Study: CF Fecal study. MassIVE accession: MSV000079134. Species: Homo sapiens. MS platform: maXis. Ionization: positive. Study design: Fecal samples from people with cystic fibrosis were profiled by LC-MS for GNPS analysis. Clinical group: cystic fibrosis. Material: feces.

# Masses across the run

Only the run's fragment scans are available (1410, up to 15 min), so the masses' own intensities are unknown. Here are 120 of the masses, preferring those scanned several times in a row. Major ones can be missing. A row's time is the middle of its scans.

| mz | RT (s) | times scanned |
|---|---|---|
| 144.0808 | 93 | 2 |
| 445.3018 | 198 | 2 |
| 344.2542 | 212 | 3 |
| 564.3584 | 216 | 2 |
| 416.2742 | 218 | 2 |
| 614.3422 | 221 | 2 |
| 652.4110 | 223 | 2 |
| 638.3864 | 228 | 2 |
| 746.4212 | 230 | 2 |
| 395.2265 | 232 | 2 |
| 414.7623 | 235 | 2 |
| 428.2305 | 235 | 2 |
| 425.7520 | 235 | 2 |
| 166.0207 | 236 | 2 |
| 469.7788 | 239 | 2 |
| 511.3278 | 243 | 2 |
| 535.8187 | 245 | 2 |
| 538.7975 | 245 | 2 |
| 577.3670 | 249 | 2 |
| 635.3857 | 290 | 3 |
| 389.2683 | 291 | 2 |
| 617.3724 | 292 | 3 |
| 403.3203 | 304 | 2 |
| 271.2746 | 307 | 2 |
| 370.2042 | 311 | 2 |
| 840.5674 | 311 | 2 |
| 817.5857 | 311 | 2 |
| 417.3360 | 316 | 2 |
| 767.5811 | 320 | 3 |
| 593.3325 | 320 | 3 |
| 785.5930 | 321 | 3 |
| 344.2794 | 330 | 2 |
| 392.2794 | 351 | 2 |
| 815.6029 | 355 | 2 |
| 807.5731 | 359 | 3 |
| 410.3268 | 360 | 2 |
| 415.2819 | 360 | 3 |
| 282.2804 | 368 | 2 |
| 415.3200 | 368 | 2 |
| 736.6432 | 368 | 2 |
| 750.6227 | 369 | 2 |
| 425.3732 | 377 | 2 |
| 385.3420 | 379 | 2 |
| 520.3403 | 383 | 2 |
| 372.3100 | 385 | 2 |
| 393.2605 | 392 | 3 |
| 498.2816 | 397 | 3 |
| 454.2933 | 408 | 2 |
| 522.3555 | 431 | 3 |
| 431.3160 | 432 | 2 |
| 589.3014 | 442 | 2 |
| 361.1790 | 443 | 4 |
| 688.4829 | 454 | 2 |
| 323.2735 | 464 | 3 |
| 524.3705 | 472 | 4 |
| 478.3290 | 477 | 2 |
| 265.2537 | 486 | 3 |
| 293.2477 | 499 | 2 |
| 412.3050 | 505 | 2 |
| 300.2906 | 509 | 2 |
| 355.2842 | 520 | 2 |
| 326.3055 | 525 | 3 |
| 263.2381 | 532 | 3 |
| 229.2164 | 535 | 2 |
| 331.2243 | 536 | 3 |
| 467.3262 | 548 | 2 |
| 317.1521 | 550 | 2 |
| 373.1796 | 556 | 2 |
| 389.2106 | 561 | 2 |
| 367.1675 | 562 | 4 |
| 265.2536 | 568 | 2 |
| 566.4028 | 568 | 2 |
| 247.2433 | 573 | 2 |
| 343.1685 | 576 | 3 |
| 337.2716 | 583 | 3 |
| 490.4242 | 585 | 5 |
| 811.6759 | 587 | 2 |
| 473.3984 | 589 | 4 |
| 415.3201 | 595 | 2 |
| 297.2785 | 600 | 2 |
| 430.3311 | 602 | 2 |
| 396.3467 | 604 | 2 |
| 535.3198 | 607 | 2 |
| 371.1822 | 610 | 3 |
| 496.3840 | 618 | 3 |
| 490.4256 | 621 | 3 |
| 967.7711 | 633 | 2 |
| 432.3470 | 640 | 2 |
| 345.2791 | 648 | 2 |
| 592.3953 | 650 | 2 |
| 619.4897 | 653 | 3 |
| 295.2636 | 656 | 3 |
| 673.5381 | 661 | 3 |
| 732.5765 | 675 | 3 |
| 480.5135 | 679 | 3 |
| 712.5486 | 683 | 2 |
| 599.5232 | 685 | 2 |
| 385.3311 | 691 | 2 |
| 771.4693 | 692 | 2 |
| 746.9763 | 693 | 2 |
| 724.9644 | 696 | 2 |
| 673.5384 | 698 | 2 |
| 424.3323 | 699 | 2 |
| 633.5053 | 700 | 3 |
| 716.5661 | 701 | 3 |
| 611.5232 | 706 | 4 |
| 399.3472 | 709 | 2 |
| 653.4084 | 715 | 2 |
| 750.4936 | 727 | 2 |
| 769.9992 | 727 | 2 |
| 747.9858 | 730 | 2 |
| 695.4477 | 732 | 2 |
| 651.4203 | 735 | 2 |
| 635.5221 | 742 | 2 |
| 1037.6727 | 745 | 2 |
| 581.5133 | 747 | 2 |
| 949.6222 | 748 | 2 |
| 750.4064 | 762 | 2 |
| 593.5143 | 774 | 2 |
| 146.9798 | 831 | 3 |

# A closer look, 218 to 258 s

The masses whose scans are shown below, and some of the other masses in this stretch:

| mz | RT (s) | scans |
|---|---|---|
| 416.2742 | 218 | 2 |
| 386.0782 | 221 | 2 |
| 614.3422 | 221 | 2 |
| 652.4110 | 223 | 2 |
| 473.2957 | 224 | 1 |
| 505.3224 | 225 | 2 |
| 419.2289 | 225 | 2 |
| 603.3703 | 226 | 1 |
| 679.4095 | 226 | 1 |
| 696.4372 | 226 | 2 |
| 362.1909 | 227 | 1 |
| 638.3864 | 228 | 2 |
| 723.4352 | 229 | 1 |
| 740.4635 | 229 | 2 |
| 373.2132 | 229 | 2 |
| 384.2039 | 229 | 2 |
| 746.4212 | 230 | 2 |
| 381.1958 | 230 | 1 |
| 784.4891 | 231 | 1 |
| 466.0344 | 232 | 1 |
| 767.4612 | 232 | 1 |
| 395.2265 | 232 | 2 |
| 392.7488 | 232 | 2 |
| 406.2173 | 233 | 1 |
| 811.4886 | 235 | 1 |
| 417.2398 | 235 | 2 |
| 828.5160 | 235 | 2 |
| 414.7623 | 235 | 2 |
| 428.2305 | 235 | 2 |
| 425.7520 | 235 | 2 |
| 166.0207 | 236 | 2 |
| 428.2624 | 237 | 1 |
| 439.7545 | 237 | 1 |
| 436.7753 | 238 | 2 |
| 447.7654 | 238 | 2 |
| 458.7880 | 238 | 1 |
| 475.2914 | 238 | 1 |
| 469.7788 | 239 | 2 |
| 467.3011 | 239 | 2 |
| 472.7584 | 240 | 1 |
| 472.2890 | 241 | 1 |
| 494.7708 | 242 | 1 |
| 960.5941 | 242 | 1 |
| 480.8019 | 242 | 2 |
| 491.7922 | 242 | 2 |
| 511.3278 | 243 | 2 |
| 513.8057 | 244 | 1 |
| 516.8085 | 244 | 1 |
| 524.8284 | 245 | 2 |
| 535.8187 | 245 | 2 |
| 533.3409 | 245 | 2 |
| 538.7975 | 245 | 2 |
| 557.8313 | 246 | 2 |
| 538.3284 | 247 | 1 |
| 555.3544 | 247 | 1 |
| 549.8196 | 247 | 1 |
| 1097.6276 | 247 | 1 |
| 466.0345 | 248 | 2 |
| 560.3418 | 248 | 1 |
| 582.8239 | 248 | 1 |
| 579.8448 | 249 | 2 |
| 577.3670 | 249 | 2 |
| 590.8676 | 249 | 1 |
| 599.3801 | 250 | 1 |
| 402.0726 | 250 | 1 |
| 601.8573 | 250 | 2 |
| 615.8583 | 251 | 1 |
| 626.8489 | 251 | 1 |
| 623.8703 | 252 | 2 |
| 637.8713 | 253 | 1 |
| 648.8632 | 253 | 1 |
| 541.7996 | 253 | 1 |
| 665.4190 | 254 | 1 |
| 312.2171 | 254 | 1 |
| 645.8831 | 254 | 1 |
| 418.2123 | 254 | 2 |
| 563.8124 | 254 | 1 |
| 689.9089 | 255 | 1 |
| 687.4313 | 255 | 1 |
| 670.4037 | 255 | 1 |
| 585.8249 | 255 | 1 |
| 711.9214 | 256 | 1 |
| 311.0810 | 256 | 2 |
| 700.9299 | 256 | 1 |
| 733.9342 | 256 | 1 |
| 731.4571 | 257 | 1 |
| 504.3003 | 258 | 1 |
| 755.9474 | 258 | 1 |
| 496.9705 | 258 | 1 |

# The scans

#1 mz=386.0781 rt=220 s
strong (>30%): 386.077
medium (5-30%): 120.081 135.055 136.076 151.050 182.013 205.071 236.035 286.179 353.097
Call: Likely formula C16H14F3N3O3S ([M+H]+, ion C16H15F3N3O3S+). Likely class: Benzimidazoles.
Peaks: 120.081 = C8H10N+; 135.055 = C7H7N2O+; 151.050 = C7H7N2O2+; 182.013 = C7H6N2O2S+•; 353.097 = C16H14F3N3O3+•; 386.077 = precursor
Chance of each structure for C16H14F3N3O3S [M+H]+: Cc1c(OCC(F)(F)F)ccnc1CS(=O)c1nc2ccc(O)cc2[nH]1 15%; Cc1c(OCC(F)(F)F)ccnc1CSc1nc2c(O)cc(O)cc2[nH]1 (in silico) 8%; other 77%

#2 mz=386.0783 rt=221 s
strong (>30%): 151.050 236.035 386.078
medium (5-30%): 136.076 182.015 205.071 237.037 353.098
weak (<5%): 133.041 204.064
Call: Likely formula C16H14F3N3O3S ([M+H]+, ion C16H15F3N3O3S+). Likely class: Benzimidazoles.
Peaks: 205.071 = C9H10F3NO+•; 236.035 = C9H9F3NOS+; 353.098 = C16H14F3N3O3+•; 386.078 = precursor
Chance of each structure for C16H14F3N3O3S [M+H]+: Cc1c(OCC(F)(F)F)ccnc1CS(=O)c1nc2ccc(O)cc2[nH]1 15%; Cc1c(OCC(F)(F)F)ccnc1CSc1nc2c(O)cc(O)cc2[nH]1 (in silico) 8%; other 77%

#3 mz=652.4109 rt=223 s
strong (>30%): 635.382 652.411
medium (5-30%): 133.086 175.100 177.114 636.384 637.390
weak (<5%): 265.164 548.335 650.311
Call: [M+NH4]+ of C28H58O15, probably HO-PEG14-OH, OCCOCCOCCOCCOCCOCCOCCOCCOCCOCCOCCOCCOCCOCCO. Likely class: Organooxygen compounds.
Peaks: 133.086 = C6H13O3+ from *CCOCCOCCO; 175.100 = C11H13NO+•; 265.164 = C12H25O6+ from *CCOCCOCCOCCOCCOCCO; 635.382 = C28H59O15+ (NH3 lost); 652.411 = precursor
Chance of each structure for C28H58O15 [M+NH4]+: HO-PEG14-OH, OCCOCCOCCOCCOCCOCCOCCOCCOCCOCCOCCOCCOCCOCCO 78%; other 22%

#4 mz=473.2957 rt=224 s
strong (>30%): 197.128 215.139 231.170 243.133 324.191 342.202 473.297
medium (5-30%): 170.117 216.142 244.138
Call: Likely formula C22H40N4O7 ([M+H]+, ion C22H41N4O7+).
Peaks: 170.117 = C9H16NO2+; 197.128 = C10H17N2O2+; 215.139 = C10H19N2O3+; 231.170 = C11H23N2O3+; 243.133 = C11H19N2O4+; 324.191 = C16H26N3O4+; 342.202 = C16H28N3O5+; 473.297 = precursor

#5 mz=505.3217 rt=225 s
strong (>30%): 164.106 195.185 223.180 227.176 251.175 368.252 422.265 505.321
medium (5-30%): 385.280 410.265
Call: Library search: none. Formula candidates: C23H45N4O8+, score 0.15.

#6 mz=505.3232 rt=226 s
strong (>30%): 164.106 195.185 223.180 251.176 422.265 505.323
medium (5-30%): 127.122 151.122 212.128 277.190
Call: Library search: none. Formula candidates: C23H45N4O8+, score 0.53. Under C23H45N4O8+: assigned ions: 422.265 C22H36N3O5+, 277.190 C16H25N2O2+, 251.176 C14H23N2O2+, 223.180 C13H23N2O+, 212.128 C11H18NO3+, 195.185 C12H23N2+, 164.106 C10H14NO+, 151.122 C9H15N2+, 127.122 C7H15N2+.

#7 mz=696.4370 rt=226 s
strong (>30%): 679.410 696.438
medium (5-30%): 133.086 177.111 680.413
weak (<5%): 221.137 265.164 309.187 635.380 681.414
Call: Tentatively HO-PEG15-OH, OCCOCCOCCOCCOCCOCCOCCOCCOCCOCCOCCOCCOCCOCCOCCO or a related isomer (C30H62O16, [M+NH4]+). A better scan would help confirm this.
Peaks: 133.086 = C6H13O3+; 177.111 = C8H17O4+; 265.164 = C12H25O6+; 679.410 = C30H63O16+ (NH3 lost); 696.438 = precursor
Chance of each structure for C30H62O16 [M+NH4]+: HO-PEG15-OH, OCCOCCOCCOCCOCCOCCOCCOCCOCCOCCOCCOCCOCCOCCOCCO 28%; other 72%

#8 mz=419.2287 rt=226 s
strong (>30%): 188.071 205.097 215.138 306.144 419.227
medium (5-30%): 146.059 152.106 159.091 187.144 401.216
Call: Likely formula C21H30N4O5 ([M+H]+, ion C21H31N4O5+). Likely class: Polypeptides.
Peaks: 146.059 = C9H8NO+; 152.106 = C7H12N4+•; 159.091 = C10H11N2+; 187.144 = C9H19N2O2+; 188.071 = C11H10NO2+; 205.097 = C11H13N2O2+; 215.138 = C10H19N2O3+; 306.144 = C15H20N3O4+; 401.216 = C21H29N4O4+ (H2O lost); 419.227 = precursor
Chance of each structure for C21H30N4O5 [M+H]+: CCC(C)C(N)C(=O)NC(C(=O)NC(Cc1c[nH]c2ccccc12)C(=O)O)C(C)O 7%; CC(C)CC(N)C(=O)NC(C(=O)NC(Cc1c[nH]c2ccccc12)C(=O)O)C(C)O 4%; other 89%

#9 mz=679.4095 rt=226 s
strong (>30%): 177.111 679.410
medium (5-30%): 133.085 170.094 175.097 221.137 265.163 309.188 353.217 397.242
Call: Appears at about the same time as scan 7, and the two masses fit one molecule, C30H62O16, as [M+NH4]+ there and [M+H]+ here. [M+H]+ of C30H62O16; best candidate, uncertain: HO-PEG15-OH, OCCOCCOCCOCCOCCOCCOCCOCCOCCOCCOCCOCCOCCOCCOCCO. Likely class: Organooxygen compounds.
Peaks: 133.085 = C6H13O3+; 175.097 = C8H15O4+; 177.111 = C8H17O4+; 221.137 = C10H21O5+; 265.163 = C12H25O6+; 353.217 = C16H33O8+; 397.242 = C18H37O9+; 679.410 = precursor
Chance of each structure for C30H62O16 [M+H]+: HO-PEG15-OH, OCCOCCOCCOCCOCCOCCOCCOCCOCCOCCOCCOCCOCCOCCOCCO 54%; other 46%

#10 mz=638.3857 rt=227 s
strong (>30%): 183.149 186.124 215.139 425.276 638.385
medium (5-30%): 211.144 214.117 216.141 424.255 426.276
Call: Likely formula C30H51N7O8 ([M+H]+, ion C30H52N7O8+). Likely class: Polypeptides.
Peaks: 183.149 = C10H19N2O+; 186.124 = C8H16N3O2+; 211.144 = C11H19N2O2+; 214.117 = C7H14N6O2+•; 215.139 = C10H19N2O3+; 424.255 = C20H34N5O5+; 425.276 = C21H37N4O5+; 638.385 = precursor

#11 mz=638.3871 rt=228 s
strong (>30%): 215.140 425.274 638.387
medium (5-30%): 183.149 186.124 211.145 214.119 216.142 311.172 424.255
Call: Likely formula C30H51N7O8 ([M+H]+, ion C30H52N7O8+). Likely class: Polypeptides.
Peaks: 183.149 = C10H19N2O+; 186.124 = C8H16N3O2+; 214.119 = C9H16N3O3+; 215.140 = C10H19N2O3+; 311.172 = C14H23N4O4+; 424.255 = C20H34N5O5+; 425.274 = C21H37N4O5+; 638.387 = precursor

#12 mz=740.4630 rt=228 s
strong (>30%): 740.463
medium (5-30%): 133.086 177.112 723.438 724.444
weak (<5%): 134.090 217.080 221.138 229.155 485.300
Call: [M+NH4]+ of C32H66O17; best candidate, uncertain: HO-PEG16-OH, OCCOCCOCCOCCOCCOCCOCCOCCOCCOCCOCCOCCOCCOCCOCCOCCO. Likely class: Organooxygen compounds. A better scan would help confirm this.
Peaks: 133.086 = C6H13O3+; 177.112 = C8H17O4+; 221.138 = C10H21O5+; 723.438 = C32H67O17+ (NH3 lost); 740.463 = precursor
Chance of each structure for C32H66O17 [M+NH4]+: HO-PEG16-OH, OCCOCCOCCOCCOCCOCCOCCOCCOCCOCCOCCOCCOCCOCCOCCOCCO 63%; other 37%

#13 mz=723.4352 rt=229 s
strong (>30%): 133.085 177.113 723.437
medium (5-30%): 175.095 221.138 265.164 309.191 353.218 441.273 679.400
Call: Elutes with scan 12, and the two masses fit one molecule, C32H66O17, as [M+NH4]+ there and [M+H]+ here. The ion is then C32H67O17+.

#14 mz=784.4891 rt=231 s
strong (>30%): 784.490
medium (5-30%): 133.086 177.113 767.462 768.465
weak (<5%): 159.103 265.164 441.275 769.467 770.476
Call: [M+NH4]+ of C34H70O18, probably HO-PEG17-OH, OCCOCCOCCOCCOCCOCCOCCOCCOCCOCCOCCOCCOCCOCCOCCOCCOCCO. A better scan would help confirm this.
Peaks: 133.086 = C6H13O3+ from *CCOCCOCCO; 177.113 = C8H17O4+ from *CCOCCOCCOCCO; 265.164 = C12H25O6+ from *CCOCCOCCOCCOCCOCCO; 767.462 = C34H71O18+ (NH3 lost); 784.490 = precursor
Chance of each structure for C34H70O18 [M+NH4]+: HO-PEG17-OH, OCCOCCOCCOCCOCCOCCOCCOCCOCCOCCOCCOCCOCCOCCOCCOCCOCCO 83%; other 17%

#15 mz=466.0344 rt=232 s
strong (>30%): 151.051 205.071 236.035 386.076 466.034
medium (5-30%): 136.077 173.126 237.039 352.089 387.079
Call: Likely formula C16H14F3N3O6S2 ([M+H]+, ion C16H15F3N3O6S2+).
Peaks: 136.077 = C5H11FNO2+; 205.071 = C8H13O6+; 352.089 = C16H13F3N3O3+; 386.076 = C16H15F3N3O3S+ (SO3 lost); 466.034 = precursor

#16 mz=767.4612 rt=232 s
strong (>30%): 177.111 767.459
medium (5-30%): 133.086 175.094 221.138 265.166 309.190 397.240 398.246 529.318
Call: Comes out with scan 14, and together they fit one molecule, C34H70O18, as [M+NH4]+ there and [M+H]+ here. That would make the ion C34H71O18+.

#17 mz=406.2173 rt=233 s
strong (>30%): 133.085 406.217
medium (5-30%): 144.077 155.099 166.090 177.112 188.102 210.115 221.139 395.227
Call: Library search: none. No formula scored well.

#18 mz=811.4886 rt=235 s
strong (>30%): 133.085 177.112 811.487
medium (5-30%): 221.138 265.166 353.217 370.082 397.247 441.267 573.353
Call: [M+H]+ of C36H74O19, probably OCCOCCOCCOCCOCCOCCOCCOCCOCCOCCOCCOCCOCCOCCOCCOCCOCCOCCO.
Peaks: 133.085 = C6H13O3+ from *CCOCCOCCO; 177.112 = C8H17O4+ from *CCOCCOCCOCCO; 221.138 = C10H21O5+ from *CCOCCOCCOCCOCCO; 265.166 = C12H25O6+ from *CCOCCOCCOCCOCCOCCO; 353.217 = C16H33O8+ from *CCOCCOCCOCCOCCOCCOCCOCCO; 441.267 = C20H41O10+ from *CCOCCOCCOCCOCCOCCOCCOCCOCCOCCO; 811.487 = precursor
Chance of each structure for C36H74O19 [M+H]+: OCCOCCOCCOCCOCCOCCOCCOCCOCCOCCOCCOCCOCCOCCOCCOCCOCCOCCO 73%; other 27%

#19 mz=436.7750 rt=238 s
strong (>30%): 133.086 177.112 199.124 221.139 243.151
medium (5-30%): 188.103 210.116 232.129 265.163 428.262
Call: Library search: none. No formula scored well.

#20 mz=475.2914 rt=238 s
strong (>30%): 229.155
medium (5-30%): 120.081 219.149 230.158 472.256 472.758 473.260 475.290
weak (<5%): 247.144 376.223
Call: Likely formula C25H38N4O5 ([M+H]+, ion C25H39N4O5+).
Peaks: 120.081 = C8H10N+; 219.149 = C13H19N2O+; 229.155 = C11H21N2O3+; 247.144 = C14H19N2O2+; 376.223 = C20H30N3O4+ (C5H9NO lost); 475.290 = precursor
Chance of each structure for C25H38N4O5 [M+H]+: CCC(C)C(NC(=O)C1CCCN1C(=O)C(Cc1ccccc1)NC(=O)C(N)C(C)C)C(=O)O (in silico) 7%; CCC(C)C(NC(=O)C1CCCN1C(=O)C(NC(=O)C(N)Cc1ccccc1)C(C)C)C(=O)O (in silico) 5%; other 88%

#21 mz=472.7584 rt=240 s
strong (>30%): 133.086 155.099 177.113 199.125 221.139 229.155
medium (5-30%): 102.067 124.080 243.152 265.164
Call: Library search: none. No formula scored well. Small ions: 133.086 C6H13O3+.

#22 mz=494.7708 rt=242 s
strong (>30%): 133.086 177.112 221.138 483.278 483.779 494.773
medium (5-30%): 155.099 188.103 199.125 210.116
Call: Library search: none. No formula scored well.

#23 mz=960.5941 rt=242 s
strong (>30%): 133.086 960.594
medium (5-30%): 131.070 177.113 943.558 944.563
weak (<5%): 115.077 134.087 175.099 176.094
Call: Likely formula C42H86O22 ([M+NH4]+, ion C42H90NO22+).
Peaks: 131.070 = C6H11O3+; 133.086 = C6H13O3+; 175.099 = C11H13NO+•; 177.113 = C8H17O4+; 944.563 = C41H86NO22+ (CH4 lost); 960.594 = precursor
Chance of each structure for C42H86O22 [M+NH4]+: OCCOCCOCCOCCOCCOCCOCCOCCOCCOCCOCCOCCOCCOCCOCCOCCOCCOCCOCCOCCOCCO 46%; other 54%

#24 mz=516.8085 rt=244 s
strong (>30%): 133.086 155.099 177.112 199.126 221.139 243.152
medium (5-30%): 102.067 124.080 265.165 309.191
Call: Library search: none. No formula scored well. Small ions: 133.086 C6H13O3+.

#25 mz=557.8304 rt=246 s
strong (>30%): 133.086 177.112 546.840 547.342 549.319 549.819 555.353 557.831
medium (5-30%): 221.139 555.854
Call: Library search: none. No formula scored well. Small ions: 133.086 C6H13O3+.

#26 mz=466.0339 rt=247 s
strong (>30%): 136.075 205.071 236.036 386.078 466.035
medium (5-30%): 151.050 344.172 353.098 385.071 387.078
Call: Likely formula C16H14F3N3O6S2 ([M+H]+, ion C16H15F3N3O6S2+).
Peaks: 136.075 = C8H10NO+; 205.071 = C8H13O6+; 353.098 = C16H14F3N3O3+•; 385.071 = C16H14F3N3O3S+•; 386.078 = C16H15F3N3O3S+ (SO3 lost); 387.078 = C16H14F3N2O6+ (HNS2 lost); 466.035 = precursor

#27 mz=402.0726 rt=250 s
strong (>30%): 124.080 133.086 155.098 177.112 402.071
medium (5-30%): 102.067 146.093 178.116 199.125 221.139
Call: Likely formula C16H14F3N3O4S ([M+H]+, ion C16H15F3N3O4S+). Likely class: Benzimidazoles.
Peaks: 102.067 = C3H8N3O+; 402.071 = precursor
Chance of each structure for C16H14F3N3O4S [M+H]+: Cc1c(OCC(F)(F)F)ccnc1CS(=O)(=O)c1nc2ccc(O)cc2[nH]1 50%; Cc1c(OCC(F)(F)F)cc[n+]([O-])c1CS(=O)(=O)c1nc2ccccc2[nH]1 9%; other 41%

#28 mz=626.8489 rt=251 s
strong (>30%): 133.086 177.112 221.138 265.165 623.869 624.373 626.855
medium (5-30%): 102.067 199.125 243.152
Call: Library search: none. No formula scored well.

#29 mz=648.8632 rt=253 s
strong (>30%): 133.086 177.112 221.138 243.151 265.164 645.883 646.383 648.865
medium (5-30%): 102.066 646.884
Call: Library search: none. No formula scored well. Small ions: 133.086 C6H13O3+.

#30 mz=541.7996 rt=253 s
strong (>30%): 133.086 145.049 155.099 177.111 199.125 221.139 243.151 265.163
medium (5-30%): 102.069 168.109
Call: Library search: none. No formula scored well. Small ions: 133.086 C6H13O3+.

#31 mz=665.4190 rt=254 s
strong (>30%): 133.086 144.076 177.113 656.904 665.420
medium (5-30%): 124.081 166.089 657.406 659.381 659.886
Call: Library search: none. No formula scored well. Small ions: 144.076 C5H10N3O2+.

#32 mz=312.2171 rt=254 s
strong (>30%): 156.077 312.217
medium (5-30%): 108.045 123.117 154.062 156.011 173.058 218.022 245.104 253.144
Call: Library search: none. No formula scored well. Losses from the precursor: C3H9N to 253.144. Small ions: 123.117 C9H15+, 108.045 C6H6NO+.

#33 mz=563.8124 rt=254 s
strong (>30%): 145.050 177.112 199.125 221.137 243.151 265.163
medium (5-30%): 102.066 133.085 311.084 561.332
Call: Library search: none. No formula scored well.

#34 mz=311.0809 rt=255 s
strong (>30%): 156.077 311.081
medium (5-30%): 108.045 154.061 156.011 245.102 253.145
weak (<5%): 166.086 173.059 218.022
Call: Ion formula C12H15N4O4S+; adduct and structure open. Likely class: Benzene and substituted derivatives.
Peaks: 108.045 = C6H6NO+; 154.061 = C6H8N3O2+; 156.011 = C6H6NO2S+; 156.077 = C6H10N3O2+; 166.086 = C9H12NO2+; 218.022 = C6H8N3O4S+ (C6H7N lost); 245.102 = C12H13N4O2+ (H2O2S lost); 311.081 = precursor

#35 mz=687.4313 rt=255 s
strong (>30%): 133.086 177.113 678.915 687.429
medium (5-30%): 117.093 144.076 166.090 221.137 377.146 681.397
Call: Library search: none. No formula scored well. Small ions: 144.076 C5H10N3O2+, 133.086 C6H13O3+.

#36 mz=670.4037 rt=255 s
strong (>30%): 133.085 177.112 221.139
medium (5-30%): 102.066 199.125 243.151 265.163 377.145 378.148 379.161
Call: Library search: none. No formula scored well. Small ions: 102.066 C3H8N3O+.

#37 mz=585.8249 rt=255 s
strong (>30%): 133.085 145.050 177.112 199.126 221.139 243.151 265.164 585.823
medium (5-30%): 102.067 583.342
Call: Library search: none. No formula scored well.

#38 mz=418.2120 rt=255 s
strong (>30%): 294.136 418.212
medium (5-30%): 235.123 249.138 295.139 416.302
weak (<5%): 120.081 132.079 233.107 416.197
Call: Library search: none. No formula scored well.

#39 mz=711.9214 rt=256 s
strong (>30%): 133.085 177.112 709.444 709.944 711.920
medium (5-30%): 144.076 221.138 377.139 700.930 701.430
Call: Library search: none. No formula scored well. Small ions: 144.076 C5H10N3O2+.

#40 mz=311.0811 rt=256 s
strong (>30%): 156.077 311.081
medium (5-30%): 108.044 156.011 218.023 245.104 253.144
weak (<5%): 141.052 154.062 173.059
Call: Ion formula C12H15N4O4S+; adduct and structure open.
Peaks: 108.044 = C6H6NO+; 156.011 = C6H6NO2S+; 156.077 = C6H10N3O2+; 218.023 = C6H8N3O4S+ (C6H7N lost); 245.104 = C12H13N4O2+ (H2O2S lost); 311.081 = precursor

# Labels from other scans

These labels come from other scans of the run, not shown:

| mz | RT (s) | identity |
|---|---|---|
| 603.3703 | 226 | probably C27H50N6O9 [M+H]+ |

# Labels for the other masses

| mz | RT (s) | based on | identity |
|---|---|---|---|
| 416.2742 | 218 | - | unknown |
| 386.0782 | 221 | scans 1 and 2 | probably C16H14F3N3O3S [M+H]+ |
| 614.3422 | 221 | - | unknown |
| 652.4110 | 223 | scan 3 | likely HO-PEG14-OH, C28H58O15 [M+NH4]+, usually a lab contaminant |
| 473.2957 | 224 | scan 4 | probably C22H40N4O7 [M+H]+ |
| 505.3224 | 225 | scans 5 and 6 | unknown |
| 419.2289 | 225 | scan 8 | probably C21H30N4O5 [M+H]+ |
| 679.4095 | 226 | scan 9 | tentatively HO-PEG15-OH, C30H62O16 [M+H]+, usually a lab contaminant |
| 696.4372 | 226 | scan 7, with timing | probably [M+NH4]+ of the molecule that gives 679.4095 (tentatively HO-PEG15-OH), usually a lab contaminant |
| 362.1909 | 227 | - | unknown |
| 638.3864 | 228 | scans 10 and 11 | probably C30H51N7O8 [M+H]+ |
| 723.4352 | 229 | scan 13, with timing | probably [M+H]+ of the molecule that gives 740.4635 (tentatively HO-PEG16-OH), usually a lab contaminant |
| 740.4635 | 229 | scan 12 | tentatively HO-PEG16-OH, C32H66O17 [M+NH4]+, usually a lab contaminant |
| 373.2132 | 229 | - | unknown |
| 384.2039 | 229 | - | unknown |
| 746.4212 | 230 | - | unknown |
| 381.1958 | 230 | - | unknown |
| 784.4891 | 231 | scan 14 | likely HO-PEG17-OH, C34H70O18 [M+NH4]+, usually a lab contaminant |
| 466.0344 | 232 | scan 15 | probably C16H14F3N3O6S2 [M+H]+ |
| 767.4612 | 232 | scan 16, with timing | probably [M+H]+ of the molecule that gives 784.4891 (likely HO-PEG17-OH), usually a lab contaminant |
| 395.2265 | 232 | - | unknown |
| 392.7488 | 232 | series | likely an ethoxylated polymer, in a series with steps of C2H4O |
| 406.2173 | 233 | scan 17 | unknown |
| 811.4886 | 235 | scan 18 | likely OCCOCCOCCOCCOCCOCCOCCOCCOCCOCCOCCOCCOCCOCCOCCOCCOCCOCCO, C36H74O19 [M+H]+, usually a lab contaminant |
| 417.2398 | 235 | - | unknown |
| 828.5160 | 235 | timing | probably [M+NH4]+ of the molecule that gives 811.4886 (C36H74O19), usually a lab contaminant |
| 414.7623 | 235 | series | likely an ethoxylated polymer, in a series with steps of C2H4O |
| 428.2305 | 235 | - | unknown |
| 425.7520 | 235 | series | likely an ethoxylated polymer, in a series with steps of C2H4O |
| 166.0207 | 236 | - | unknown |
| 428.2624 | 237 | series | likely an ethoxylated polymer, in a series with steps of C2H4O |
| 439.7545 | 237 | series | likely an ethoxylated polymer, in a series with steps of C2H4O |
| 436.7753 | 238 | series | likely an ethoxylated polymer, in a series with steps of C2H4O |
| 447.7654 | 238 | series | likely an ethoxylated polymer, in a series with steps of C2H4O |
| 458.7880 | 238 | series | likely an ethoxylated polymer, in a series with steps of C2H4O |
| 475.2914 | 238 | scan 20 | probably C25H38N4O5 [M+H]+ |
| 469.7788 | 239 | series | likely an ethoxylated polymer, in a series with steps of C2H4O |
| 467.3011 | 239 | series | likely an ethoxylated polymer, in a series with steps of C2H4O |
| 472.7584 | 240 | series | likely an ethoxylated polymer, in a series with steps of C2H4O |
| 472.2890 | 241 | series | likely an ethoxylated polymer, in a series with steps of C2H4O |
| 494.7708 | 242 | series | likely an ethoxylated polymer, in a series with steps of C2H4O |
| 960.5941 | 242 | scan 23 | probably C42H86O22 [M+NH4]+, in a PEG-type series, so probably a contaminant |
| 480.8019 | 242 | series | likely an ethoxylated polymer, in a series with steps of C2H4O |
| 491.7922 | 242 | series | likely an ethoxylated polymer, in a series with steps of C2H4O |
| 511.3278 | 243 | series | likely an ethoxylated polymer, in a series with steps of C2H4O |
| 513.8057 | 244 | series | likely an ethoxylated polymer, in a series with steps of C2H4O |
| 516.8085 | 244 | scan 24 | unknown |
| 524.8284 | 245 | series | likely an ethoxylated polymer, in a series with steps of C2H4O |
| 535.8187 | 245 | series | likely an ethoxylated polymer, in a series with steps of C2H4O |
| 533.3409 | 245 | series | likely an ethoxylated polymer, in a series with steps of C2H4O |
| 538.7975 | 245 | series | likely an ethoxylated polymer, in a series with steps of C2H4O |
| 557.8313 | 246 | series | likely an ethoxylated polymer, in a series with steps of C2H4O |
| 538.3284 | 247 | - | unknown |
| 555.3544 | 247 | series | likely an ethoxylated polymer, in a series with steps of C2H4O |
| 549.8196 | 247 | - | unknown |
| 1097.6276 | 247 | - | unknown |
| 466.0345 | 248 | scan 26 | probably C16H14F3N3O6S2 [M+H]+ |
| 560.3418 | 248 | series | likely an ethoxylated polymer, in a series with steps of C2H4O |
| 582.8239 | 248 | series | likely an ethoxylated polymer, in a series with steps of C2H4O |
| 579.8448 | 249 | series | likely an ethoxylated polymer, in a series with steps of C2H4O |
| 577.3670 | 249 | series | likely an ethoxylated polymer, in a series with steps of C2H4O |
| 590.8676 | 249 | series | likely an ethoxylated polymer, in a series with steps of C2H4O |
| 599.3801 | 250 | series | likely an ethoxylated polymer, in a series with steps of C2H4O |
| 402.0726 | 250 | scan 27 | probably C16H14F3N3O4S [M+H]+ |
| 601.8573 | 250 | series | likely an ethoxylated polymer, in a series with steps of C2H4O |
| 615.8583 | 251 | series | likely an ethoxylated polymer, in a series with steps of C2H4O |
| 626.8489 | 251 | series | likely an ethoxylated polymer, in a series with steps of C2H4O |
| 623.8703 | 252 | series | likely an ethoxylated polymer, in a series with steps of C2H4O |
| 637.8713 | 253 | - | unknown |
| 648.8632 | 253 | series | likely an ethoxylated polymer, in a series with steps of C2H4O |
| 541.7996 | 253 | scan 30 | unknown |
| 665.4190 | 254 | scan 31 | unknown |
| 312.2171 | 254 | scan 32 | unknown |
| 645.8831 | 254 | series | likely an ethoxylated polymer, in a series with steps of C2H4O |
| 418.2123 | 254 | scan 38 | unknown |
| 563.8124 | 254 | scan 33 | unknown |
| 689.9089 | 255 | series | likely an ethoxylated polymer, in a series with steps of C2H4O |
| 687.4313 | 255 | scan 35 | unknown |
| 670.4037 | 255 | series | likely an ethoxylated polymer, in a series with steps of C2H4O |
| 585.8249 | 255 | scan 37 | unknown |
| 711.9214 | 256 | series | likely an ethoxylated polymer, in a series with steps of C2H4O |
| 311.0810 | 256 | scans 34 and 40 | C12H15N4O4S+ |
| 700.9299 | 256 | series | likely an ethoxylated polymer, in a series with steps of C2H4O |
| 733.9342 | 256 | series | likely an ethoxylated polymer, in a series with steps of C2H4O |
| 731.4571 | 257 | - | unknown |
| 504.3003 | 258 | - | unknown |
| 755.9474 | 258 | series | likely an ethoxylated polymer, in a series with steps of C2H4O |
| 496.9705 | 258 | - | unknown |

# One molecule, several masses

- At 226 s, 2 masses probably come from one molecule, tentatively HO-PEG15-OH (C30H62O16), usually a lab contaminant: 679.4095 [M+H]+ and 696.4372 [M+NH4]+.
- At 229 s, 2 masses probably come from one molecule, tentatively HO-PEG16-OH (C32H66O17), usually a lab contaminant: 740.4635 [M+NH4]+ and 723.4352 [M+H]+.
- At 231 s, 2 masses probably come from one molecule, likely HO-PEG17-OH (C34H70O18), usually a lab contaminant: 784.4891 [M+NH4]+ and 767.4612 [M+H]+.
- At 235 s, 2 masses probably come from one molecule, likely OCCOCCOCCOCCOCCOCCOCCOCCOCCOCCOCCOCCOCCOCCOCCOCCOCCOCCO (C36H74O19), usually a lab contaminant: 811.4886 [M+H]+ and 828.5160 [M+NH4]+.